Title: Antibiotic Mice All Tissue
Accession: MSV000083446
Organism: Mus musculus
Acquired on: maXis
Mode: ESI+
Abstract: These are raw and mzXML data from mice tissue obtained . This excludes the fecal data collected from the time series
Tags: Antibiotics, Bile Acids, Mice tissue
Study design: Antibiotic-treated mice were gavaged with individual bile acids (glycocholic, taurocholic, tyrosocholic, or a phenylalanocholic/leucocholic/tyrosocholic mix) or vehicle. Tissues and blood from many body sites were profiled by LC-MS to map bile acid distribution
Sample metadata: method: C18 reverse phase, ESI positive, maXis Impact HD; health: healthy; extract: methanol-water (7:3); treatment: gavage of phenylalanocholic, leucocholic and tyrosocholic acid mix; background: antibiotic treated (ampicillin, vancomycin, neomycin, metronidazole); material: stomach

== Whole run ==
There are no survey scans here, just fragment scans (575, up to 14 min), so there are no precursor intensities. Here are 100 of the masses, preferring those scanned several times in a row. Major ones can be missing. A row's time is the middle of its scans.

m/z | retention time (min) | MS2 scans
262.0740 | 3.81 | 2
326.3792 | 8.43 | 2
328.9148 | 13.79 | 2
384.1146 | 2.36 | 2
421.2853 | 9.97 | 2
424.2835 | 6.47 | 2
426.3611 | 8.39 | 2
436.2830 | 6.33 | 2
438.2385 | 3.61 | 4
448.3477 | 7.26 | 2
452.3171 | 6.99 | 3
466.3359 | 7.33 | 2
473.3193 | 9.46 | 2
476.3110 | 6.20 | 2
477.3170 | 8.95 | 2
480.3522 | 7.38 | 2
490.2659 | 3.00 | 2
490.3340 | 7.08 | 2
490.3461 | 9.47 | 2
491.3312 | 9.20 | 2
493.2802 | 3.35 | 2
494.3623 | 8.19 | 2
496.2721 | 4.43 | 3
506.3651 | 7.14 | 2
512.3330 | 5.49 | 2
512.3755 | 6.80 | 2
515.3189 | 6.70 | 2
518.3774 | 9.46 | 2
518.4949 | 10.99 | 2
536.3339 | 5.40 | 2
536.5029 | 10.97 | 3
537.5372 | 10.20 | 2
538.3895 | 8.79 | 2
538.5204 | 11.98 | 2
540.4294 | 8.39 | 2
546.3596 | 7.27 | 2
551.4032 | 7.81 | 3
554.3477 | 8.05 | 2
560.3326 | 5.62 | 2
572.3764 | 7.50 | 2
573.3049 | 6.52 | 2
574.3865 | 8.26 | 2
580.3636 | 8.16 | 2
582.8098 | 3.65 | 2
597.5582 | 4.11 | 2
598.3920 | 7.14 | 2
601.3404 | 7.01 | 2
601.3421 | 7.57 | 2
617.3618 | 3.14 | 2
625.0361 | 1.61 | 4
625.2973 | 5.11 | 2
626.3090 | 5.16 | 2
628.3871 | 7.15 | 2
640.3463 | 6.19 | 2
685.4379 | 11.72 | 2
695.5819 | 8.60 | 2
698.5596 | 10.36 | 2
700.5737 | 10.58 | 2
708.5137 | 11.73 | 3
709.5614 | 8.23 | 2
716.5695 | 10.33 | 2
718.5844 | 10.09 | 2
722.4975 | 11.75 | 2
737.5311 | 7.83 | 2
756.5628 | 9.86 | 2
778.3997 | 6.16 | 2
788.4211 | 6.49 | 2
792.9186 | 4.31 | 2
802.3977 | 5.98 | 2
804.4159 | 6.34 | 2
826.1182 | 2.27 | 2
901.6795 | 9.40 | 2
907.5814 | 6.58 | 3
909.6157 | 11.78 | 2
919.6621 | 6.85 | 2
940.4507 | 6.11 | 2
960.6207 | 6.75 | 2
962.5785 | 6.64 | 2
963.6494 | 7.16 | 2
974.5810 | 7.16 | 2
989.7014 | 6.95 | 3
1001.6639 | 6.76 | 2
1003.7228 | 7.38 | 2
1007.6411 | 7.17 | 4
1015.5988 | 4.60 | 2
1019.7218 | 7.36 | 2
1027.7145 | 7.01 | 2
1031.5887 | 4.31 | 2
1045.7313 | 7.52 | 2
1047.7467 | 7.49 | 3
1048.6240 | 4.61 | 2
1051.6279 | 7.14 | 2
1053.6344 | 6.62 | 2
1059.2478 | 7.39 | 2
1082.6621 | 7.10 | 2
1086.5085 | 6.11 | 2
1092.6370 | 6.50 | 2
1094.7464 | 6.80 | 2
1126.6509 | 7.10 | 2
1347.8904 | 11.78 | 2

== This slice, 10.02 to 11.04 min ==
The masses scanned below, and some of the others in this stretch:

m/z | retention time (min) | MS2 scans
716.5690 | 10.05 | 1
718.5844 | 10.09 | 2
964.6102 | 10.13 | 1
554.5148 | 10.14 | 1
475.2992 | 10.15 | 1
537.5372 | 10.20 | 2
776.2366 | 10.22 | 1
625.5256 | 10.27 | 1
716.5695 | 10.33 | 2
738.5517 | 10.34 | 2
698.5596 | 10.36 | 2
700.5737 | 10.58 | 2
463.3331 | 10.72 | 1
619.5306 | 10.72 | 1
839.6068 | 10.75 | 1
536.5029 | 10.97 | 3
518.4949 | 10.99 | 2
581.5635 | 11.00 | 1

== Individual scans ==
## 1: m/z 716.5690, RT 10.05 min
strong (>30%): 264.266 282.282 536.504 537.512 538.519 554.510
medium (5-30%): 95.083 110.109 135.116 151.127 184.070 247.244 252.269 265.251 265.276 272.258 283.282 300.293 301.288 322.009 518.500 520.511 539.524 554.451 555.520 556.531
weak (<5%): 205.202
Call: C40H78NO9+; most likely C40H77NO9 as [M+H]+. No structure assigned.
Peak formulas, by exact mass:
135.116 C10H15+
247.244 C18H31+
252.269 C17H34N+
264.266 C18H34N+
265.251 C18H33O+
272.258 C16H34NO2+
282.282 C18H36NO+
301.288 C22H37+
520.511 C34H66NO2+ (loss of C6H12O7)
536.504 C34H66NO3+ (loss of C6H12O6)
538.519 C34H68NO3+ (loss of C6H10O6)
554.510 C34H68NO4+ (loss of C6H10O5)
556.531 C34H70NO4+ (loss of C6H8O5)

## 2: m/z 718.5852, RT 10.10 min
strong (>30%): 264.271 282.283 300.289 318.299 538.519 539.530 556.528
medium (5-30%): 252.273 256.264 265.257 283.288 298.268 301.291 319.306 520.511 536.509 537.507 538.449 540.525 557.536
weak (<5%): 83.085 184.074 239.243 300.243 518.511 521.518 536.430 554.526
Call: C40H80NO9+; most likely C40H79NO9 as [M+H]+. No structure assigned.
Peak formulas, by exact mass:
83.085 C6H11+
256.264 C16H34NO+
264.271 C18H34N+
300.289 C18H38NO2+
318.299 C18H40NO3+
520.511 C34H66NO2+ (loss of C6H14O7)
536.509 C34H66NO3+ (loss of C6H14O6)
537.507 C38H65O+
538.519 C34H68NO3+ (loss of C6H12O6)
554.526 C38H68NO+
556.528 C34H70NO4+ (loss of C6H10O5)

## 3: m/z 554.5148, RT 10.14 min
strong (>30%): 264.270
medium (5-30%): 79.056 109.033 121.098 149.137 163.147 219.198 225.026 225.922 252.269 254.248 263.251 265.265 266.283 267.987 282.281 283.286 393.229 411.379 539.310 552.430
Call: Likely the lipid Cer 34:1;O3 (C34H67NO4, [M+H]+).
Peak formulas, by exact mass:
163.147 C12H19+
252.269 C17H34N+
254.248 C16H32NO+
264.270 C18H34N+
266.283 C18H36N+
282.281 C18H36NO+
411.379 C26H51O3+ (loss of C8H17NO)

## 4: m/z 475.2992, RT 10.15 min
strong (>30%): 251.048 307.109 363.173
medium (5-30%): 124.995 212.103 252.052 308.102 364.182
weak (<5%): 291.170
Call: C28H44O4P+; most likely C28H43O4P as [M+H]+. No structure assigned.
Peak formulas, by exact mass:
291.170 C14H28O4P+ (loss of C14H16)
307.109 C16H20O4P+ (loss of C12H24)
363.173 C20H28O4P+ (loss of C8H16)

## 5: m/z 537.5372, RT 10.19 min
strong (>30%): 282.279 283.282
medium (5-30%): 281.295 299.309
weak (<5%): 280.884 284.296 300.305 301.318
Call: Tentatively N-[2-(hexadecanoylamino)ethyl]hexadecanamide, CCCCCCCCCCCCCCCC(=O)NCCNC(=O)CCCCCCCCCCCCCCC or a related isomer (C34H68N2O2, [M+H]+).
Peak formulas, by exact mass:
281.295 C18H37N2+
282.279 C18H36NO+

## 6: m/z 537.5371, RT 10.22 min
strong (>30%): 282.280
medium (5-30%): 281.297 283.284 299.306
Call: Tentatively N-[2-(hexadecanoylamino)ethyl]hexadecanamide, CCCCCCCCCCCCCCCC(=O)NCCNC(=O)CCCCCCCCCCCCCCC or a related isomer (C34H68N2O2, [M+H]+).
Peak formulas, by exact mass:
281.297 C18H37N2+
282.280 C18H36NO+
299.306 C18H39N2O+

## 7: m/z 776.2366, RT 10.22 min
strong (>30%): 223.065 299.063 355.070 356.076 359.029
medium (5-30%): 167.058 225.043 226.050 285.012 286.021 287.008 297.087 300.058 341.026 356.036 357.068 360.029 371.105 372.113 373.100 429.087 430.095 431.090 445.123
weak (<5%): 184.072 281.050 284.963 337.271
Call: Likely siloxane background ion.

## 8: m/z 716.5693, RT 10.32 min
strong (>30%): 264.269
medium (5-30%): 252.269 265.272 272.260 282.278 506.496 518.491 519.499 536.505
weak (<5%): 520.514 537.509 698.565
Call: Likely the lipid HexCer 34:1;O3 (C40H77NO9, [M+H]+).
Peak formulas, by exact mass:
252.269 C17H34N+
264.269 C18H34N+
272.260 C16H34NO2+
282.278 C18H36NO+
506.496 C33H64NO2+
518.491 C34H64NO2+ (loss of C6H14O7)
520.514 C34H66NO2+ (loss of C6H12O7)
536.505 C34H66NO3+ (loss of C6H12O6)

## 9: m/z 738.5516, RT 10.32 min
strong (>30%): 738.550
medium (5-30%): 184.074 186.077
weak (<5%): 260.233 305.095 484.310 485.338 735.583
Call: Elutes with scan 8, and the two masses fit one molecule, C40H77NO9, as [M+H]+ there and [M+Na]+ here. From this scan alone: Likely the lipid PC O-34:5 (C42H76NO7P, [M+H]+). This scan alone may not settle the call.
Peak formulas, by exact mass:
485.338 C27H50O5P+
738.550 C42H77NO7P+ (precursor)

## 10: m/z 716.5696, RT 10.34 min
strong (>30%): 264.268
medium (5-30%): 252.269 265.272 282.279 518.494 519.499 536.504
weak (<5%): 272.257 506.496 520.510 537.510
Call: C40H78NO9+; most likely C40H77NO9 as [M+H]+. No structure assigned.
Peak formulas, by exact mass:
252.269 C17H34N+
264.268 C18H34N+
272.257 C16H34NO2+
282.279 C18H36NO+
506.496 C33H64NO2+
518.494 C34H64NO2+ (loss of C6H14O7)
536.504 C34H66NO3+ (loss of C6H12O6)

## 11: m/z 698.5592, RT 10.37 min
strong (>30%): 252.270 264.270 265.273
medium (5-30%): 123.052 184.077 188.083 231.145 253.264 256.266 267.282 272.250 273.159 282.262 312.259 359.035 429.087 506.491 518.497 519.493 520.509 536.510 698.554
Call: Appears at about the same time as scan 8, and together they fit one molecule, C40H77NO9, as [M+H]+ there and [M+H-H2O]+ here. Without that clue: HexCer 18:1;O2/16:1, C40H75NO8, [M+H]+; hexosylceramide by its class-specific fragments.
Peak formulas, by exact mass:
184.077 C12H10NO+
252.270 C17H34N+
256.266 C16H34NO+
264.270 C18H34N+
506.491 C33H64NO2+ (loss of C7H12O6)
518.497 C34H64NO2+ (loss of C6H12O6)
519.493 C38H63+
520.509 C34H66NO2+ (loss of C6H10O6)
698.554 C40H76NO8+ (precursor)

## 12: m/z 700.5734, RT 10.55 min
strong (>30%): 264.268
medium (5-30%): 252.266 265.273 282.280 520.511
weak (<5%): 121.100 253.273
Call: Level 3: HexCer 18:1;O2/16:0 | C40H77NO8 | [M+H]+.
Peak formulas, by exact mass:
252.266 C17H34N+
264.268 C18H34N+
282.280 C18H36NO+
520.511 C34H66NO2+ (loss of C6H12O6)

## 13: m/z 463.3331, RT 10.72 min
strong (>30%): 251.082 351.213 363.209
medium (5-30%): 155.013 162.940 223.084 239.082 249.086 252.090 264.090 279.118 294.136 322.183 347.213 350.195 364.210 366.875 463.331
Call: Tentatively 1,4-bis(octylamino)anthracene-9,10-dione, CCCCCCCCNc1ccc(NCCCCCCCC)c2c1C(=O)c1ccccc1C2=O or a related isomer (C30H42N2O2, [M+H]+). Class: Anthracenes.
Peak formulas, by exact mass:
223.084 C14H11N2O+
251.082 C15H11N2O2+
322.183 C21H24NO2+ (loss of C9H19N)
347.213 C23H27N2O+ (loss of C7H16O)
363.209 C23H27N2O2+ (loss of C7H16)
463.331 C30H43N2O2+ (precursor)

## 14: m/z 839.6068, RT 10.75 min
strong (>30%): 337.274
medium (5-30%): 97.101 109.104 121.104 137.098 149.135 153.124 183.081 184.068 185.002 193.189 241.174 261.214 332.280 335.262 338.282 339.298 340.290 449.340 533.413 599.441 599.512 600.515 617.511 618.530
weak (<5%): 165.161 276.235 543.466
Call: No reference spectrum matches. No formula scored well. Low-mass fragments fit 137.098 C9H13O+, 97.101 C7H13+.

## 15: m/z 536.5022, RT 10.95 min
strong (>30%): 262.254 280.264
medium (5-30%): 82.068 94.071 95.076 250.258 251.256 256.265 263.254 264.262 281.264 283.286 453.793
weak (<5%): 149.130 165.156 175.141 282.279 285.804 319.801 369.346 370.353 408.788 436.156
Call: Tentatively the lipid Cer 34:2;O2 (C34H65NO3, [M+H]+). This ion alone may not settle the call.
Peak formulas, by exact mass:
256.265 C16H34NO+
262.254 C18H32N+
280.264 C18H34NO+
282.279 C18H36NO+

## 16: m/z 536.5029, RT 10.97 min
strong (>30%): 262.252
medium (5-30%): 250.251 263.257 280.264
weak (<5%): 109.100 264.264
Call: C34H66NO3+; most likely C34H65NO3 as [M+H]+. No structure assigned. Class: Sphingolipids.
Peak formulas, by exact mass:
109.100 C8H13+
250.251 C17H32N+
262.252 C18H32N+
280.264 C18H34NO+

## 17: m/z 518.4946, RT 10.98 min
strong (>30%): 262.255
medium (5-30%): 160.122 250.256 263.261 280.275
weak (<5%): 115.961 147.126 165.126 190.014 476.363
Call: C34H64NO2+; most likely C34H65NO3 as [M+H-H2O]+. No structure assigned.
Peak formulas, by exact mass:
262.255 C18H32N+

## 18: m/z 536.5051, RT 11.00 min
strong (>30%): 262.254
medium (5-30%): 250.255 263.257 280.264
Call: Tentatively the lipid Cer 34:2;O2 (C34H65NO3, [M+H]+).
Peak formulas, by exact mass:
250.255 C17H32N+
262.254 C18H32N+
280.264 C18H34NO+

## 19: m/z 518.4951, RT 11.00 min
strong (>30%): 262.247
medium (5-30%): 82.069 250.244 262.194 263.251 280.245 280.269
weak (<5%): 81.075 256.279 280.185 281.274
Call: The ion is C34H64NO2+. This scan alone may not settle the call. Much of the strong signal is not assigned to this ion.

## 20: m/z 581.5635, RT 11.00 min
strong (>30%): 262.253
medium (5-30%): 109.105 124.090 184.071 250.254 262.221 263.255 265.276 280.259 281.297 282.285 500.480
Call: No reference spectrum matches. Formula candidates: C36H73N2O3+ 0.22.

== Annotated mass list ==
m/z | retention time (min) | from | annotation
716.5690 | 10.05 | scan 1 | probably C40H77NO9 [M+H]+
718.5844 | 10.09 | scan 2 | probably C40H79NO9 [M+H]+
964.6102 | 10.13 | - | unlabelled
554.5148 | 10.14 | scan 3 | likely Cer 34:1;O3, C34H67NO4 [M+H]+
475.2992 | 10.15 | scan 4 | probably C28H43O4P [M+H]+
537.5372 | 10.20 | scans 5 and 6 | tentatively N-[2-(hexadecanoylamino)ethyl]hexadecanamide or an isomer, C34H68N2O2 [M+H]+, usually a lab contaminant
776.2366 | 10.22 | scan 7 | probably a siloxane background ion
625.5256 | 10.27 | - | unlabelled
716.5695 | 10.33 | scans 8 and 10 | likely HexCer 34:1;O3, C40H77NO9 [M+H]+
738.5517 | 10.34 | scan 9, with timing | likely PC O-34:5, C42H76NO7P [M+H]+, though it may just be [M+Na]+ of the molecule that gives 716.5695 (likely HexCer 34:1;O3)
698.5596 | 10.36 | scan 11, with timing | HexCer 18:1;O2/16:1, C40H75NO8 [M+H]+, though it may just be [M+H-H2O]+ of the molecule that gives 716.5695 (likely HexCer 34:1;O3)
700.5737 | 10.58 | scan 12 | HexCer 18:1;O2/16:0, C40H77NO8 [M+H]+
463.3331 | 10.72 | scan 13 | tentatively 1,4-bis(octylamino)anthracene-9,10-dione or an isomer, C30H42N2O2 [M+H]+, usually a lab contaminant
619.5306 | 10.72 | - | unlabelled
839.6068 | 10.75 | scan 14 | unlabelled
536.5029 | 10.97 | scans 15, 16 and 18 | tentatively Cer 34:2;O2, C34H65NO3 [M+H]+
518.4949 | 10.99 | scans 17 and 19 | probably C34H65NO3 [M+H-H2O]+
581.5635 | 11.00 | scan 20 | unlabelled